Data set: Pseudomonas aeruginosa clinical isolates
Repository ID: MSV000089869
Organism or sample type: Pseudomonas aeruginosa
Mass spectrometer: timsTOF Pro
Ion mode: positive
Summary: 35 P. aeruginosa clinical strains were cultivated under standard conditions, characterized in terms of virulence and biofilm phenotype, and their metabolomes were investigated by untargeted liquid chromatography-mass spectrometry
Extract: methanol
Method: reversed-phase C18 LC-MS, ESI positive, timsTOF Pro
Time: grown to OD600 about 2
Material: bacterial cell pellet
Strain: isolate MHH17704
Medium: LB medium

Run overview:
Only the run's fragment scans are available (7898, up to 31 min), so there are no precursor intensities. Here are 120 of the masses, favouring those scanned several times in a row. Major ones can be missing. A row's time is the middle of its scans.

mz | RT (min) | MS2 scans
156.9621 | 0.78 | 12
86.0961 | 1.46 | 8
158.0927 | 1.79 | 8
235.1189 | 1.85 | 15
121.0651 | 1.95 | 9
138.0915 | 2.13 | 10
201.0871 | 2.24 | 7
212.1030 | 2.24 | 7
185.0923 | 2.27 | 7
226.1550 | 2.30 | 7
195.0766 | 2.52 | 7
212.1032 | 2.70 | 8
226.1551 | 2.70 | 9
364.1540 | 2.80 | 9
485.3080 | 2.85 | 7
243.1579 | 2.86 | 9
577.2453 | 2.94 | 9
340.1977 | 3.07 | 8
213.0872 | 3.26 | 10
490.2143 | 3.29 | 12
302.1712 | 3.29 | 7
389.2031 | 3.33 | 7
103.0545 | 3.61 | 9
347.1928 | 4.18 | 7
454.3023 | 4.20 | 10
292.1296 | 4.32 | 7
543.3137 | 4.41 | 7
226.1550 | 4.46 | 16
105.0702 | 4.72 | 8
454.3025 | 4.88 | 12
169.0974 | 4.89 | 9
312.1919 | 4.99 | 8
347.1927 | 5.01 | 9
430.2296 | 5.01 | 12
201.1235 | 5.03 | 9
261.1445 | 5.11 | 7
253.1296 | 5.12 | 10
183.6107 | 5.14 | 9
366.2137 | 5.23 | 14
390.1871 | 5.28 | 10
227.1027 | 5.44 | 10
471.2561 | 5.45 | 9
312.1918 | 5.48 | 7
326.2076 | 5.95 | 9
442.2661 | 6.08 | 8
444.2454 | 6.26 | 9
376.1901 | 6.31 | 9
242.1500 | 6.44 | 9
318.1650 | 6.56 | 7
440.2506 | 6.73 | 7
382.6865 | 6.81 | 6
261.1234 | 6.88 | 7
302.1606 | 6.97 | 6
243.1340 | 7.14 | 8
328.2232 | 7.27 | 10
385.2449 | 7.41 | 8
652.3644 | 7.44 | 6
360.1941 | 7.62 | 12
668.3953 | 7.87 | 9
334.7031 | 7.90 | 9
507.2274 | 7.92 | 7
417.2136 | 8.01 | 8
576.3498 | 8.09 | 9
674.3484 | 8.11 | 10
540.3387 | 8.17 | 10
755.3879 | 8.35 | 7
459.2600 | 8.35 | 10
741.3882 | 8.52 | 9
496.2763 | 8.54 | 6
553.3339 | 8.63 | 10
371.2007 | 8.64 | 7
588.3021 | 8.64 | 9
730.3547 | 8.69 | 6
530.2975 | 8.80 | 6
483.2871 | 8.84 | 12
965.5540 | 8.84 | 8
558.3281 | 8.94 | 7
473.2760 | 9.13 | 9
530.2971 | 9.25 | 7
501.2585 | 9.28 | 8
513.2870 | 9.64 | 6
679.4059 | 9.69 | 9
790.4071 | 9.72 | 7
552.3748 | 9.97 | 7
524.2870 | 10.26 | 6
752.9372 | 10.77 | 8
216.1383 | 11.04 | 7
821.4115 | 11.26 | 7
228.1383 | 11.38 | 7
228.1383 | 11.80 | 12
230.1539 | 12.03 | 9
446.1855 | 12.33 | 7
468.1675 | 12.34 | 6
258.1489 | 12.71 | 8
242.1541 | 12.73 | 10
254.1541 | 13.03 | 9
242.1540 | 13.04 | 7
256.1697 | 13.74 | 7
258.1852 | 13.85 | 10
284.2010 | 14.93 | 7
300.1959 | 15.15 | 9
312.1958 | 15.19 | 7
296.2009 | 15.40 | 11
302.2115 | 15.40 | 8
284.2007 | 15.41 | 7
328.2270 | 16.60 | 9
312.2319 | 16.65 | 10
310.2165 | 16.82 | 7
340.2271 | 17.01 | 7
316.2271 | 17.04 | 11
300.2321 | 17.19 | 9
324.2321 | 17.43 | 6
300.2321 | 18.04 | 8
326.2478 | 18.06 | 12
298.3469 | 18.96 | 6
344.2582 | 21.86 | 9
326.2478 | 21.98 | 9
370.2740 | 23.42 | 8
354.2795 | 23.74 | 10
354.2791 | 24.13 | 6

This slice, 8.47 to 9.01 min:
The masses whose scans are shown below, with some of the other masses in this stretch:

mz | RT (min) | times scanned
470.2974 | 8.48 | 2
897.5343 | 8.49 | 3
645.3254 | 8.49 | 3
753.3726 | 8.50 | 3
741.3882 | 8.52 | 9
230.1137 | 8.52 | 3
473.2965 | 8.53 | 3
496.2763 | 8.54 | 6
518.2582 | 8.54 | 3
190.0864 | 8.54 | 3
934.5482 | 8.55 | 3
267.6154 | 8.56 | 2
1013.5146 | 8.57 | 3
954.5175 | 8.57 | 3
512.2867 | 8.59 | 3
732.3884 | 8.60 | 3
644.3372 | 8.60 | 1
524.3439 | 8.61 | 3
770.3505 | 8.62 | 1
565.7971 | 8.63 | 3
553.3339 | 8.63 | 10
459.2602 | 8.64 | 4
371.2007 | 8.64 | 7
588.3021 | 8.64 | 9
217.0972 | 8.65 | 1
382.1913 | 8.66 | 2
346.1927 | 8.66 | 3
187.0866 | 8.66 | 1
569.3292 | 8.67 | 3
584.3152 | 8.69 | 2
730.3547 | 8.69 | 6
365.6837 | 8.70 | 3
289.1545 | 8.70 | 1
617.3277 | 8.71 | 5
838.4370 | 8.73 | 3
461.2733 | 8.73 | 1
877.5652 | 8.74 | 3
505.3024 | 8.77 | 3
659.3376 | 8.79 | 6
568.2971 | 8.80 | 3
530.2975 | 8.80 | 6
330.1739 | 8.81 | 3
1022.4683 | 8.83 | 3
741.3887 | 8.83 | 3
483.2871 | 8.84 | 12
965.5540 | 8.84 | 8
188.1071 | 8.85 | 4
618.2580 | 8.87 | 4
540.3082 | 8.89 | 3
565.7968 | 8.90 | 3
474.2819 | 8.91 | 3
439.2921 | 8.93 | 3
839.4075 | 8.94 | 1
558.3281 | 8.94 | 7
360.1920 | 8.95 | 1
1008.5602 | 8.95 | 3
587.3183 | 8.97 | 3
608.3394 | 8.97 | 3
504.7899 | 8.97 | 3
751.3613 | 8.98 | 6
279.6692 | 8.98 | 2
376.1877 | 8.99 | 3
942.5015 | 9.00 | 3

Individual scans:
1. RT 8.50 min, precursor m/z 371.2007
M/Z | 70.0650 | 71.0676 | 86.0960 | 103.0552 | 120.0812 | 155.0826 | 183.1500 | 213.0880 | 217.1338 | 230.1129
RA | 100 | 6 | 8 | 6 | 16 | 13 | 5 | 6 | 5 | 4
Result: By mass alone: 120.0812 C8H10N+, 86.0960 C5H12N+, 70.0650 C4H8N+.

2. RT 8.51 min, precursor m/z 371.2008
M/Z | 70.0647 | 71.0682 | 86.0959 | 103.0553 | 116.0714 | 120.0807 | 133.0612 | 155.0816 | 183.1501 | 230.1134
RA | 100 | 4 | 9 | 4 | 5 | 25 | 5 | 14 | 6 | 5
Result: By mass alone: 155.0816 C7H11N2O2+, 120.0807 C8H10N+, 70.0647 C4H8N+.

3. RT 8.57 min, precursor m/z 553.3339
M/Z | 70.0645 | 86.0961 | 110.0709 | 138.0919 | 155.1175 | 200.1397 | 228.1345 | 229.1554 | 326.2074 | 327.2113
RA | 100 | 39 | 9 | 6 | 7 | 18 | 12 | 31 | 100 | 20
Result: [M+H]+ of C26H44N6O7; a weak lead is CCC(C)C(NC(=O)C(N)CC(N)=O)C(=O)N1CCCC1C(=O)N1CCCC1C(=O)NC(CC(C)C)C(=O)O or something close to it. (p = 0.53). Class: Polypeptides.
Peak assignments:
  326.2074 C16H28N3O4+
  229.1554 C11H21N2O3+
  228.1345 C10H18N3O3+
  200.1397 C9H18N3O2+
  155.1175 C8H15N2O+
  138.0919 C8H12NO+
  110.0709 C5H8N3+
  86.0961 C5H12N+
  70.0645 C4H8N+

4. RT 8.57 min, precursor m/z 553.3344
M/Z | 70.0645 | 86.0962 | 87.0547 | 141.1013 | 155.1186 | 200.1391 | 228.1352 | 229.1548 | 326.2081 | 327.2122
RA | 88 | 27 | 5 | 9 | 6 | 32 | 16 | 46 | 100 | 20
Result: [M+H]+ of C26H44N6O7; a weak lead is CCC(C)C(NC(=O)C(N)CC(N)=O)C(=O)N1CCCC1C(=O)N1CCCC1C(=O)NC(CC(C)C)C(=O)O or something close to it. (p = 0.53). Class: Polypeptides.
Peak assignments:
  326.2081 C16H28N3O4+
  229.1548 C11H21N2O3+
  228.1352 C10H18N3O3+
  200.1391 C9H18N3O2+
  155.1186 C8H15N2O+
  87.0547 C3H7N2O+
  86.0962 C5H12N+
  70.0645 C4H8N+

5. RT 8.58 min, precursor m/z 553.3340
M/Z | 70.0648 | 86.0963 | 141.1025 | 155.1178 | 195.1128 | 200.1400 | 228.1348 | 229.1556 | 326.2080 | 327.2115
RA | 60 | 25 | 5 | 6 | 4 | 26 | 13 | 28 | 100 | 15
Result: [M+H]+ of C26H44N6O7; a weak lead is CCC(C)C(NC(=O)C(N)CC(N)=O)C(=O)N1CCCC1C(=O)N1CCCC1C(=O)NC(CC(C)C)C(=O)O or something close to it. (p = 0.53).
Peak assignments:
  326.2080 C16H28N3O4+
  229.1556 C11H21N2O3+
  228.1348 C10H18N3O3+
  200.1400 C9H18N3O2+
  195.1128 C10H15N2O2+
  155.1178 C8H15N2O+
  141.1025 C7H13N2O+
  86.0963 C5H12N+
  70.0648 C4H8N+

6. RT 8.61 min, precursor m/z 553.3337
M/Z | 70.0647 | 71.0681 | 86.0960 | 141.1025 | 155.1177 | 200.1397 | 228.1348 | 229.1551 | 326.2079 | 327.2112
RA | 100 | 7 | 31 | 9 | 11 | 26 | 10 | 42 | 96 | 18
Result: [M+H]+ of C26H44N6O7; a weak lead is CCC(C)C(NC(=O)C(N)CC(N)=O)C(=O)N1CCCC1C(=O)N1CCCC1C(=O)NC(CC(C)C)C(=O)O or something close to it. (p = 0.53).
Peak assignments:
  326.2079 C16H28N3O4+
  229.1551 C11H21N2O3+
  228.1348 C10H18N3O3+
  200.1397 C9H18N3O2+
  155.1177 C8H15N2O+
  141.1025 C7H13N2O+
  86.0960 C5H12N+
  70.0647 C4H8N+

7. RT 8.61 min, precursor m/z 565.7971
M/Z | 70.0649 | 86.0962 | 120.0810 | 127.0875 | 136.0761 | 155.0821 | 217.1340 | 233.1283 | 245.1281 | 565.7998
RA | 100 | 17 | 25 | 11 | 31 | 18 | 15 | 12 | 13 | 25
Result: By mass alone: 155.0821 C7H11N2O2+, 136.0761 C8H10NO+, 120.0810 C8H10N+, 86.0962 C5H12N+, 70.0649 C4H8N+.

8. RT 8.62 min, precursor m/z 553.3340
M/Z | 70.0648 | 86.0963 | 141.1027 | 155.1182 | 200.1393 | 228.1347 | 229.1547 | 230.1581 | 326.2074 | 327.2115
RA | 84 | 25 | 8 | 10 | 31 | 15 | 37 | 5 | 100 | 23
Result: [M+H]+ of C26H44N6O7; a weak lead is CCC(C)C(NC(=O)C(N)CC(N)=O)C(=O)N1CCCC1C(=O)N1CCCC1C(=O)NC(CC(C)C)C(=O)O or something close to it. (p = 0.53).
Peak assignments:
  326.2074 C16H28N3O4+
  229.1547 C11H21N2O3+
  228.1347 C10H18N3O3+
  200.1393 C9H18N3O2+
  155.1182 C8H15N2O+
  141.1027 C7H13N2O+
  86.0963 C5H12N+
  70.0648 C4H8N+

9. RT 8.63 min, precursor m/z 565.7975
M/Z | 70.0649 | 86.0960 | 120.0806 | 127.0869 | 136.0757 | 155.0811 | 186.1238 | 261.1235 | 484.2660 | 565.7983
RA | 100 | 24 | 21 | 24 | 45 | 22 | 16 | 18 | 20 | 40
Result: By mass alone: 136.0757 C8H10NO+, 127.0869 C6H11N2O+, 120.0806 C8H10N+, 86.0960 C5H12N+, 70.0649 C4H8N+.

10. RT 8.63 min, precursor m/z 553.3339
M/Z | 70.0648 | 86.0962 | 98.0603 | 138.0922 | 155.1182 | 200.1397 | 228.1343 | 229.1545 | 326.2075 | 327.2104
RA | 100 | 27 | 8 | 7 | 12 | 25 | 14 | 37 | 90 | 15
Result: [M+H]+ of C26H44N6O7; a weak lead is CCC(C)C(NC(=O)C(N)CC(N)=O)C(=O)N1CCCC1C(=O)N1CCCC1C(=O)NC(CC(C)C)C(=O)O or something close to it. (p = 0.53).
Peak assignments:
  326.2075 C16H28N3O4+
  229.1545 C11H21N2O3+
  228.1343 C10H18N3O3+
  200.1397 C9H18N3O2+
  155.1182 C8H15N2O+
  138.0922 C8H12NO+
  98.0603 C5H8NO+
  86.0962 C5H12N+
  70.0648 C4H8N+

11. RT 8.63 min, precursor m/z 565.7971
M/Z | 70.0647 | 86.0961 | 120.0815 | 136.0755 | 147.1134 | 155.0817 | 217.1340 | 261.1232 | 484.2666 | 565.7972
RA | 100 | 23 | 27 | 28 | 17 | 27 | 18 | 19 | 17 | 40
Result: By mass alone: 155.0817 C7H11N2O2+, 147.1134 C6H15N2O2+, 136.0755 C8H10NO+, 120.0815 C8H10N+, 86.0961 C5H12N+, 70.0647 C4H8N+.

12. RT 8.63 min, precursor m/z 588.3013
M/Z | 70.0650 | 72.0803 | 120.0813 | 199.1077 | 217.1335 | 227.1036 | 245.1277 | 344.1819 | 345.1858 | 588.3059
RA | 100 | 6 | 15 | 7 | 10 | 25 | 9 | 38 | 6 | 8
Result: Ion C29H42N5O8+, likely [M+H]+ of C29H41N5O8; structure open. (p = 0.91).
Peak assignments:
  588.3059 C29H42N5O8+ precursor
  344.1819 C15H26N3O6+
  227.1036 C10H15N2O4+
  217.1335 C13H17N2O+
  199.1077 C9H15N2O3+
  120.0813 C8H10N+
  72.0803 C4H10N+
  70.0650 C4H8N+
Possible structures for C29H41N5O8 [M+H]+ (probability):
  CC(C)C(NC(=O)C(CCC(=O)O)NC(=O)C1CCCN1C(=O)C(Cc1ccccc1)NC(=O)C1CCCN1)C(=O)O (in silico) (17%)
  CC(C)C(NC(=O)C(CCC(=O)O)NC(=O)C1CCCN1C(=O)C1CCCN1C(=O)C(N)Cc1ccccc1)C(=O)O (in silico) (5%)
  something else (78%)

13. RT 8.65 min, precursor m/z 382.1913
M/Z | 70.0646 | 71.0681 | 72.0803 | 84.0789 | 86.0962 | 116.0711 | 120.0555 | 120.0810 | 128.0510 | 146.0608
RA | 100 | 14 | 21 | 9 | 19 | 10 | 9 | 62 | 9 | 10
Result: By mass alone: 120.0810 C8H10N+, 120.0555 C6H6N3+, 116.0711 C5H10NO2+, 86.0962 C5H12N+, 72.0803 C4H10N+.

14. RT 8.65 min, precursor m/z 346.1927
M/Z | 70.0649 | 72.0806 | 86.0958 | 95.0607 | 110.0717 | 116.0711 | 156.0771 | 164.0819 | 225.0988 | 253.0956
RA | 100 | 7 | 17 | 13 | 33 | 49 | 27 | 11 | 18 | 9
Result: By mass alone: 156.0771 C6H10N3O2+, 116.0711 C5H10NO2+, 110.0717 C5H8N3+, 95.0607 C5H7N2+, 72.0806 C4H10N+, 70.0649 C4H8N+. Ranked ion formulas (unconfirmed): C19H25FN3O2+, score 0.17.

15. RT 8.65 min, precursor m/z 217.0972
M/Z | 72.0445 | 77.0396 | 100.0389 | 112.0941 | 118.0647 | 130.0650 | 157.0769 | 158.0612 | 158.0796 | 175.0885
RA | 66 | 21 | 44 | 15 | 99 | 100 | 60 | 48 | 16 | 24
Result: Best ion formula, uncertain: C12H13N2O2+. This spectrum alone may not be enough to confirm it. (p = 0.81).
Peak assignments:
  158.0612 C10H8NO+ (loss of C2H5NO)
  157.0769 C10H9N2+ (loss of C2H4O2)
  130.0650 C9H8N+ (loss of C3H5NO2)
  118.0647 C8H8N+ (loss of C4H5NO2)
  100.0389 C4H6NO2+
  77.0396 C6H5+
  72.0445 C3H6NO+
Possible structures for C12H12N2O2 [M+H]+ (probability):
  N-Acetyl-beta-oxotryptamine, CC(=O)NCC(=O)c1c[nH]c2ccccc12 (50%)
  N-[(1S)-1-(1H-indol-3-yl)-2-oxoethyl]acetamide, CC(=O)NC(C=O)c1c[nH]c2ccccc12 (3%)
  something else (47%)

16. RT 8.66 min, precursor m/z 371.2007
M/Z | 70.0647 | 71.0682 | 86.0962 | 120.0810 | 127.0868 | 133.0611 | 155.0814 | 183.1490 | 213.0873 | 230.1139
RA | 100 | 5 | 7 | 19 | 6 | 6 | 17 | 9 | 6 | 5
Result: By mass alone: 155.0814 C7H11N2O2+, 127.0868 C6H11N2O+, 120.0810 C8H10N+, 86.0962 C5H12N+, 70.0647 C4H8N+.

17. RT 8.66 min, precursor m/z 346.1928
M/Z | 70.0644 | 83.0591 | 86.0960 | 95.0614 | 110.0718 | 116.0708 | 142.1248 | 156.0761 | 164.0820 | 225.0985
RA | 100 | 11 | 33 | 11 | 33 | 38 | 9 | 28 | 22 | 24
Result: By mass alone: 116.0708 C5H10NO2+, 110.0718 C5H8N3+, 86.0960 C5H12N+.

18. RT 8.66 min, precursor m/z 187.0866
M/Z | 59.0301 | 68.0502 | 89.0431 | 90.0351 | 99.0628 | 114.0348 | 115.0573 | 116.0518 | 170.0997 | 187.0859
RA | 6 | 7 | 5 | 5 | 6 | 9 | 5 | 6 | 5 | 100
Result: Ion C11H11N2O+, likely [M+H]+ of C11H10N2O; structure open.

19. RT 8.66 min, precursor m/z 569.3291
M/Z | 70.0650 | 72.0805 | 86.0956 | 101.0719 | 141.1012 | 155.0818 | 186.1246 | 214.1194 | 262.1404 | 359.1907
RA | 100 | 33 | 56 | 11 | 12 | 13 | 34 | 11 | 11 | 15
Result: Best ion formula, uncertain: C24H46N6NaO8+. This spectrum alone may not be enough to confirm it. (p = 0.57).
Peak assignments:
  359.1907 C13H28N4NaO6+
  262.1404 C10H20N3O5+
  214.1194 C9H16N3O3+
  186.1246 C8H16N3O2+
  155.0818 C7H11N2O2+
  101.0719 C4H9N2O+
  86.0956 C5H12N+
  72.0805 C4H10N+
  70.0650 C4H8N+
Possible structures for C24H46N6O8 [M+Na]+ (probability):
  CC(=O)N(O)CCCCCNC(=O)CCC(=O)N(O)CCCCCNC(=O)CCC(=O)N(O)CCCCN (26%)
  CC(=O)N(O)CCCCN=C(O)CCC(=O)N(O)CCCCCN=C(O)CCC(=O)N(O)CCCCCN (3%)
  something else (71%)

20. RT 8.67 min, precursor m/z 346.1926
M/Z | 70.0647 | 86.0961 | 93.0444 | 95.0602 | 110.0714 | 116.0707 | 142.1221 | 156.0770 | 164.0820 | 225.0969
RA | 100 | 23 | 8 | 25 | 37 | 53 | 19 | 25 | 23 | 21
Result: By mass alone: 156.0770 C6H10N3O2+, 116.0707 C5H10NO2+, 110.0714 C5H8N3+, 95.0602 C5H7N2+, 93.0444 C5H5N2+, 86.0961 C5H12N+, 70.0647 C4H8N+. Ranked ion formulas (unconfirmed): C19H25FN3O2+, score 0.22.

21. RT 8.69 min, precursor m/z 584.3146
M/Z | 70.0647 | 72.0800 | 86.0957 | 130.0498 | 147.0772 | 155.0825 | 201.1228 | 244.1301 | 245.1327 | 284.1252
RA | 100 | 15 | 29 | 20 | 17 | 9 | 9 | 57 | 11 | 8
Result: By mass alone: 147.0772 C5H11N2O3+, 130.0498 C5H8NO3+, 70.0647 C4H8N+.

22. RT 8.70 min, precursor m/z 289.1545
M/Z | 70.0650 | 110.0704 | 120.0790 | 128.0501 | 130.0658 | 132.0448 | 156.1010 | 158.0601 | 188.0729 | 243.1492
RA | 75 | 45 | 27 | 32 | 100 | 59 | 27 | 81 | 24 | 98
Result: Ion C16H21N2O3+, likely [M+H]+ of C16H20N2O3; structure open. (p = 0.87).
Peak assignments:
  243.1492 C15H19N2O+ (loss of CH2O2)
  158.0601 C10H8NO+
  132.0448 C8H6NO+
  130.0658 C9H8N+
  128.0501 C9H6N+
  70.0650 C4H8N+

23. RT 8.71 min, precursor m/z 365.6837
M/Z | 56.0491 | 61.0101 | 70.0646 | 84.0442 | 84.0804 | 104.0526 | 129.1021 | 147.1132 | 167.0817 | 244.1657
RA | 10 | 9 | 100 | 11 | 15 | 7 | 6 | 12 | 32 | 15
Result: By mass alone: 147.1132 C6H15N2O2+, 129.1021 C6H13N2O+, 84.0804 C5H10N+, 84.0442 C4H6NO+, 56.0491 C3H6N+.

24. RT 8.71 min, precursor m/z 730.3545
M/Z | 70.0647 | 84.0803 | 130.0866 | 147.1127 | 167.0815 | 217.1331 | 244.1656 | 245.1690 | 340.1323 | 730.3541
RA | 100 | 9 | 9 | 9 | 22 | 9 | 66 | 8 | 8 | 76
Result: By mass alone: 167.0815 C8H11N2O2+, 147.1127 C6H15N2O2+, 130.0866 C6H12NO2+, 84.0803 C5H10N+, 70.0647 C4H8N+. Ranked ion formulas (unconfirmed): C37H52N3O12+, score 0.09.

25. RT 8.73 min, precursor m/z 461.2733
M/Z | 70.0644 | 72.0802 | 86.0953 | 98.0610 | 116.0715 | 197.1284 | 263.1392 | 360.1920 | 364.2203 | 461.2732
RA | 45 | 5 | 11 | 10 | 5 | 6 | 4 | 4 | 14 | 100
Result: Ion C22H38N4NaO5+, likely [M+Na]+ of C22H38N4O5; structure open. This ion alone may not settle the call. (p = 0.92).
Peak assignments:
  461.2732 C22H38N4NaO5+ precursor
  364.2203 C17H31N3NaO4+ (loss of C5H7NO)
  360.1920 C19H26N3O4+
  263.1392 C14H19N2O3+
  197.1284 C10H17N2O2+
  116.0715 C5H10NO2+
  98.0610 C5H8NO+
  72.0802 C4H10N+
  70.0644 C4H8N+

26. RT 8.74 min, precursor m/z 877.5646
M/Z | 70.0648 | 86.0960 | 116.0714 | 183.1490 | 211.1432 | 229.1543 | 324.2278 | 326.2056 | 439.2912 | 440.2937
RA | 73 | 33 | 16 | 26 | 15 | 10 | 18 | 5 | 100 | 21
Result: By mass alone: 86.0960 C5H12N+, 70.0648 C4H8N+.

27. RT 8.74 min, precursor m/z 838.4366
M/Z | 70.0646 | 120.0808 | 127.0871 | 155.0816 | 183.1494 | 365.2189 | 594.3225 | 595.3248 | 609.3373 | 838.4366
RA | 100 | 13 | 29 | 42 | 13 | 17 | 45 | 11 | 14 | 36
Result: By mass alone: 155.0816 C7H11N2O2+, 127.0871 C6H11N2O+, 120.0808 C8H10N+.

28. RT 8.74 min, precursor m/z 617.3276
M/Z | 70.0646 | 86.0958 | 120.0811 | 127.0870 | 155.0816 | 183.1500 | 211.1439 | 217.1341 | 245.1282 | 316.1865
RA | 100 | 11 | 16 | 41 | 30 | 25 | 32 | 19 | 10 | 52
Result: Ion C30H45N6O8+, likely [M+H]+ of C30H44N6O8; structure open. (p = 0.97).
Peak assignments:
  316.1865 C14H26N3O5+
  245.1282 C14H17N2O2+
  217.1341 C13H17N2O+
  211.1439 C11H19N2O2+
  183.1500 C10H19N2O+
  155.0816 C7H11N2O2+
  127.0870 C6H11N2O+
  120.0811 C8H10N+
  86.0958 C5H12N+
  70.0646 C4H8N+
Possible structures for C30H44N6O8 [M+H]+ (probability):
  CC(C)CC(NC(=O)C1CCCN1C(=O)C(Cc1ccccc1)NC(=O)C1CCCN1C(=O)CN)C(=O)NC(CO)C(=O)O (in silico) (8%)
  CCC(C)C(NC(=O)C1CCCN1C(=O)C(Cc1ccccc1)NC(=O)C1CCCN1C(=O)CN)C(=O)NC(CO)C(=O)O (in silico) (8%)
  something else (84%)

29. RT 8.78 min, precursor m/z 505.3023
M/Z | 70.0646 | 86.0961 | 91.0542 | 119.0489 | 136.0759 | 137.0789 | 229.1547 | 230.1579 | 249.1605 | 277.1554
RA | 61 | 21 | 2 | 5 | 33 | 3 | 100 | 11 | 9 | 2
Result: [M+H]+ of C26H40N4O6; a weak lead is CCC(C)C(NC(=O)C1CCCN1C(=O)C(NC(=O)C(N)Cc1ccc(O)cc1)C(C)CC)C(=O)O or something close to it. (p = 0.53).
Peak assignments:
  249.1605 C14H21N2O2+
  229.1547 C11H21N2O3+
  136.0759 C8H10NO+
  119.0489 C8H7O+
  86.0961 C5H12N+
  70.0646 C4H8N+

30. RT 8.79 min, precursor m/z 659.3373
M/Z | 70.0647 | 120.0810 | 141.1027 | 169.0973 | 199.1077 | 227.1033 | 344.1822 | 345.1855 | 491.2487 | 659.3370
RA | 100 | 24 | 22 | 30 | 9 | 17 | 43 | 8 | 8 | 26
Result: Ion C32H47N6O9+, likely [M+H]+ of C32H46N6O9; structure open. (p = 0.99). Class: Carboxylic acids and derivatives.
Peak assignments:
  659.3370 C32H47N6O9+ precursor
  344.1822 C15H26N3O6+
  199.1077 C9H15N2O3+
  169.0973 C8H13N2O2+
  141.1027 C7H13N2O+
  120.0810 C8H10N+
  70.0647 C4H8N+
Possible structures for C32H46N6O9 [M+H]+ (probability):
  CC(N)C(=O)N1CCCC1C(=O)NC(Cc1ccccc1)C(=O)N1CCCC1C(=O)NC(CCC(=O)O)C(=O)NC(C(=O)O)C(C)C (in silico) (24%)
  something else (76%)

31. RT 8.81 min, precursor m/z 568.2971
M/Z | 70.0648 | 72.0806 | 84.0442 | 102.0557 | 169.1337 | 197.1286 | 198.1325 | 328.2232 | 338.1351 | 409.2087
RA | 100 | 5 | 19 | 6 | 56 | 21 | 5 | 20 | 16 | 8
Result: Ion C26H42N5O9+, likely [M+H]+ of C26H41N5O9; structure open. (p = 0.98).
Peak assignments:
  409.2087 C19H29N4O6+
  338.1351 C15H20N3O6+
  328.2232 C16H30N3O4+
  197.1286 C10H17N2O2+
  169.1337 C9H17N2O+
  102.0557 C4H8NO2+
  84.0442 C4H6NO+
  72.0806 C4H10N+
  70.0648 C4H8N+
Possible structures for C26H41N5O9 [M+H]+ (probability):
  CC(C)CC(NC(=O)C(NC(=O)C1CCCN1C(=O)C(CCC(=O)O)NC(=O)C1CCC(=O)N1)C(C)C)C(=O)O (in silico) (12%)
  something else (88%)

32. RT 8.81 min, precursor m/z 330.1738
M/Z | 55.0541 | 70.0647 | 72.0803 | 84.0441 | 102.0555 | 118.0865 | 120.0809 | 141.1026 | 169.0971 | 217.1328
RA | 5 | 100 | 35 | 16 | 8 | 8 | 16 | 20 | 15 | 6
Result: By mass alone: 141.1026 C7H13N2O+, 120.0809 C8H10N+, 118.0865 C5H12NO2+, 102.0555 C4H8NO2+, 84.0441 C4H6NO+, 72.0803 C4H10N+, 70.0647 C4H8N+. Ranked ion formulas (unconfirmed): C16H28NO4S+, score 0.24.

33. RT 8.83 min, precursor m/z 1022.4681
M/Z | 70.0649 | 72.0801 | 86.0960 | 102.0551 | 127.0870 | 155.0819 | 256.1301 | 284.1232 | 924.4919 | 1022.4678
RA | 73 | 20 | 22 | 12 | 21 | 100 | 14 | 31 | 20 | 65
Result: Precursor loses H3PO4 to 924.4919. By mass alone: 155.0819 C7H11N2O2+, 127.0870 C6H11N2O+, 102.0551 C4H8NO2+, 86.0960 C5H12N+, 70.0649 C4H8N+.

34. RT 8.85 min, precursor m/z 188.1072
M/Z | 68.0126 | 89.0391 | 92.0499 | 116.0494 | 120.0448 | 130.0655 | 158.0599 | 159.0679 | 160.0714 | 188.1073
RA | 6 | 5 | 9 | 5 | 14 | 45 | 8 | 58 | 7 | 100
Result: The ion is C12H14NO+. (p = 1.00).
Peak assignments:
  188.1073 C12H14NO+ precursor
  159.0679 C10H9NO+•
  158.0599 C10H8NO+ (loss of C2H6)
  130.0655 C9H8N+ (loss of C3H6O)
  120.0448 C7H6NO+ (loss of C5H8)
  116.0494 C8H6N+ (loss of C4H8O)
  92.0499 C6H6N+ (loss of C6H8O)
  89.0391 C7H5+ (loss of C5H9NO)
  68.0126 C3H2NO+

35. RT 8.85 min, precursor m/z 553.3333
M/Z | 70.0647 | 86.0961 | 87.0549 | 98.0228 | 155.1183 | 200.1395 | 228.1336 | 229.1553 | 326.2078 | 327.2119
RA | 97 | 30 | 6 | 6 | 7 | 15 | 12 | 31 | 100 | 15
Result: [M+H]+ of C26H44N6O7; a weak lead is CCC(C)C(NC(=O)C(N)CC(N)=O)C(=O)N1CCCC1C(=O)N1CCCC1C(=O)NC(CC(C)C)C(=O)O or something close to it. (p = 0.53).
Peak assignments:
  326.2078 C16H28N3O4+
  229.1553 C11H21N2O3+
  200.1395 C9H18N3O2+
  155.1183 C8H15N2O+
  87.0549 C3H7N2O+
  86.0961 C5H12N+
  70.0647 C4H8N+

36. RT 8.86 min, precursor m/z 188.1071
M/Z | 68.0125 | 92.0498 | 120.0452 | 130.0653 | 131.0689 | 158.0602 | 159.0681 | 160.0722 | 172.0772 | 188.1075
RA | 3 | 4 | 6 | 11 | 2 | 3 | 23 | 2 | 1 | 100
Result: [M+H]+ of C12H13NO, probably 2-propylquinolin-4-ol, CCCc1cc(=O)c2ccccc2[nH]1. (p = 0.74).
Peak assignments:
  188.1075 C12H14NO+ precursor
  159.0681 C10H9NO+•
  158.0602 C10H8NO+ (loss of C2H6)
  130.0653 C9H8N+ (loss of C3H6O)
  120.0452 C7H6NO+ (loss of C5H8)
  92.0498 C6H6N+ (loss of C6H8O)
  68.0125 C3H2NO+
Possible structures for C12H13NO [M+H]+ (probability):
  2-propylquinolin-4-ol, CCCc1cc(=O)c2ccccc2[nH]1 (74%)
  something else (26%)

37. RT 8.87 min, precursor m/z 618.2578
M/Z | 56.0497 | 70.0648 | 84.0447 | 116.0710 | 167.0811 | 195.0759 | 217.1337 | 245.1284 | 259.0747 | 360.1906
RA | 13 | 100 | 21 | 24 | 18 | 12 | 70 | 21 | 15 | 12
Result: Ion C29H40N5O8S+, likely [M+H]+ of C29H39N5O8S; structure open. (p = 0.74).
Peak assignments:
  360.1906 C11H30N5O6S+
  259.0747 C10H15N2O4S+
  245.1284 C14H17N2O2+
  217.1337 C13H17N2O+
  195.0759 C9H11N2O3+
  167.0811 C8H11N2O2+
  116.0710 C5H10NO2+
  84.0447 C4H6NO+
  70.0648 C4H8N+
  56.0497 C3H6N+

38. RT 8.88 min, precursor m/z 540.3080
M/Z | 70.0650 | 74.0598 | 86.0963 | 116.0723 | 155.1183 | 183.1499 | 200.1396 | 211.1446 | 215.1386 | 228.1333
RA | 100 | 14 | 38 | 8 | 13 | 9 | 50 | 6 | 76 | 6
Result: By mass alone: 155.1183 C8H15N2O+, 86.0963 C5H12N+, 74.0598 C3H8NO+, 70.0650 C4H8N+.

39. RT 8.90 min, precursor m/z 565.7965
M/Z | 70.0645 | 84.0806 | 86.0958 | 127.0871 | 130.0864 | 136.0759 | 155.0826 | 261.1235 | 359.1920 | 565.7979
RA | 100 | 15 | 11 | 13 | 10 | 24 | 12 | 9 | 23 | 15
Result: By mass alone: 136.0759 C8H10NO+, 130.0864 C6H12NO2+, 127.0871 C6H11N2O+, 84.0806 C5H10N+.

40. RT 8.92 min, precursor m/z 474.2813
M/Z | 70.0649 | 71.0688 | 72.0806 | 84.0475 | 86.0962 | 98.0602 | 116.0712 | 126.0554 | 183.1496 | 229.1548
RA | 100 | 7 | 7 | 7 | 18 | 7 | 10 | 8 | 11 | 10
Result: By mass alone: 126.0554 C6H8NO2+, 116.0712 C5H10NO2+, 98.0602 C5H8NO+, 86.0962 C5H12N+, 72.0806 C4H10N+, 70.0649 C4H8N+. Ranked ion formulas (unconfirmed): C22H40N3O8+, score 0.14.

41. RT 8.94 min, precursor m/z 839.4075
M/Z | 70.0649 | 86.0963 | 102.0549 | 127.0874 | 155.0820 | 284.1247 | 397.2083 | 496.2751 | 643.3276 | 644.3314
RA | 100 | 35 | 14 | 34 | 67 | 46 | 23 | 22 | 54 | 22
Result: By mass alone: 155.0820 C7H11N2O2+, 127.0874 C6H11N2O+, 102.0549 C4H8NO2+, 86.0963 C5H12N+, 70.0649 C4H8N+.

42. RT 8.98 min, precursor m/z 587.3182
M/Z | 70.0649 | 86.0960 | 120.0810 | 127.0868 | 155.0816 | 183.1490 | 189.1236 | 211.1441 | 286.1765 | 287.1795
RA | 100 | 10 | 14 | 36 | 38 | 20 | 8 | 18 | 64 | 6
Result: Ion C29H43N6O7+, likely [M+H]+ of C29H42N6O7; structure open. (p = 0.98). Class: Polypeptides.
Peak assignments:
  286.1765 C13H24N3O4+
  211.1441 C11H19N2O2+
  189.1236 C8H17N2O3+
  183.1490 C10H19N2O+
  155.0816 C7H11N2O2+
  127.0868 C6H11N2O+
  120.0810 C8H10N+
  86.0960 C5H12N+
  70.0649 C4H8N+
Possible structures for C29H42N6O7 [M+H]+ (probability):
  CC(C)CC(NC(=O)C1CCCN1C(=O)C(Cc1ccccc1)NC(=O)C1CCCN1C(=O)CN)C(=O)NCC(=O)O (in silico) (18%)
  something else (82%)

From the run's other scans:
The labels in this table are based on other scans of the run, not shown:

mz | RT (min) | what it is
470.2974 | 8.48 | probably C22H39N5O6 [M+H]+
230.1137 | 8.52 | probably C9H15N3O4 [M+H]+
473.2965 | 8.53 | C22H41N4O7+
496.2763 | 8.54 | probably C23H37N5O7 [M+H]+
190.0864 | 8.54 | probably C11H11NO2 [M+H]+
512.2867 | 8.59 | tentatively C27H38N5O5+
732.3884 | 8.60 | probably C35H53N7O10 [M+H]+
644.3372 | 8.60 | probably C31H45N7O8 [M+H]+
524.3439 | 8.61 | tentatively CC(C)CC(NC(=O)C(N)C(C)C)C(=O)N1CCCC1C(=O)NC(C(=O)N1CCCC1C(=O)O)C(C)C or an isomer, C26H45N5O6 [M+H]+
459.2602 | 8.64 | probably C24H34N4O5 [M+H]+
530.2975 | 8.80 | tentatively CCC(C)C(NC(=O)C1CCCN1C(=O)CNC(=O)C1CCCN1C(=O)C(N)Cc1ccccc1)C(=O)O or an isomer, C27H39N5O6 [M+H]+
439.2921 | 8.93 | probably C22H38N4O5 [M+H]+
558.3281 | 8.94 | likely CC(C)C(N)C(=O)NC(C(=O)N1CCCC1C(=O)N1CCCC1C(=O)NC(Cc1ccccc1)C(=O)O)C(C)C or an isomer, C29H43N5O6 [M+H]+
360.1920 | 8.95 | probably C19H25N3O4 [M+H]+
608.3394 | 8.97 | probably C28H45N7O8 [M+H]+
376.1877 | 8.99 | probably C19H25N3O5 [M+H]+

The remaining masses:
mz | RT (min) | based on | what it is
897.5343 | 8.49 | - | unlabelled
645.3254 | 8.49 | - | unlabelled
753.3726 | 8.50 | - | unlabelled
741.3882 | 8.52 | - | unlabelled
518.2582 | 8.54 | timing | probably [M+Na]+ of the molecule that gives 496.2763 (C23H37N5O7)
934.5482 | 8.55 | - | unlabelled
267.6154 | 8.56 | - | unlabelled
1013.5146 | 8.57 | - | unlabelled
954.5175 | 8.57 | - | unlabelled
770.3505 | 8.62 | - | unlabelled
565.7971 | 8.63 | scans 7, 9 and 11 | unlabelled
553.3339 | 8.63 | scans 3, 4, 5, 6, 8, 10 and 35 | tentatively CCC(C)C(NC(=O)C(N)CC(N)=O)C(=O)N1CCCC1C(=O)N1CCCC1C(=O)NC(CC(C)C)C(=O)O or an isomer, C26H44N6O7 [M+H]+
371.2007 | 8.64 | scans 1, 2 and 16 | unlabelled
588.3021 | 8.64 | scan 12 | probably C29H41N5O8 [M+H]+
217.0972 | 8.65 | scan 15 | tentatively C12H13N2O2+
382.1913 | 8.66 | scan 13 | unlabelled
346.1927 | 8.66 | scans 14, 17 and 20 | unlabelled
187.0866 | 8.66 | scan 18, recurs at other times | probably C11H10N2O [M+H]+ (perhaps background, or a peak's tail)
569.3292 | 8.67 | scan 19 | tentatively C24H46N6NaO8+
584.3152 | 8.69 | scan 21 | unlabelled
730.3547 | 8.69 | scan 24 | unlabelled
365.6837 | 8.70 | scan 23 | unlabelled
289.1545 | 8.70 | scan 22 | probably C16H20N2O3 [M+H]+
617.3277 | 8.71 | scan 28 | probably C30H44N6O8 [M+H]+
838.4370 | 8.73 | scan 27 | unlabelled
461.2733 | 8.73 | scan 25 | probably C22H38N4O5 [M+Na]+
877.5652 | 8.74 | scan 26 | unlabelled
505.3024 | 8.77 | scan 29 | tentatively CCC(C)C(NC(=O)C1CCCN1C(=O)C(NC(=O)C(N)Cc1ccc(O)cc1)C(C)CC)C(=O)O or an isomer, C26H40N4O6 [M+H]+
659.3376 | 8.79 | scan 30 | probably C32H46N6O9 [M+H]+
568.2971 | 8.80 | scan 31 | probably C26H41N5O9 [M+H]+
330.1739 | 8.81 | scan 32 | unlabelled
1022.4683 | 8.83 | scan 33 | unlabelled
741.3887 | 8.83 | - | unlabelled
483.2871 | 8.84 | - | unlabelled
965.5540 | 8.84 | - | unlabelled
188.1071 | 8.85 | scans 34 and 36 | likely 2-propylquinolin-4-ol, C12H13NO [M+H]+
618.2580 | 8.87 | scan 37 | probably C29H39N5O8S [M+H]+
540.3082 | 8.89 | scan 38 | unlabelled
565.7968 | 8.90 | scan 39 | unlabelled
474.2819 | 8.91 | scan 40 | unlabelled
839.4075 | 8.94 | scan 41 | unlabelled
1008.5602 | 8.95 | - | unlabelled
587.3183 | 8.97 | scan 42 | probably C29H42N6O7 [M+H]+
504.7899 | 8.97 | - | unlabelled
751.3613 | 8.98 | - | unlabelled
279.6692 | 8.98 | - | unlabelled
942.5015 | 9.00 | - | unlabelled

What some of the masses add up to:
- At 8.54 min, 2 masses probably come from one molecule, C23H37N5O7: 496.2763 [M+H]+ and 518.2582 [M+Na]+.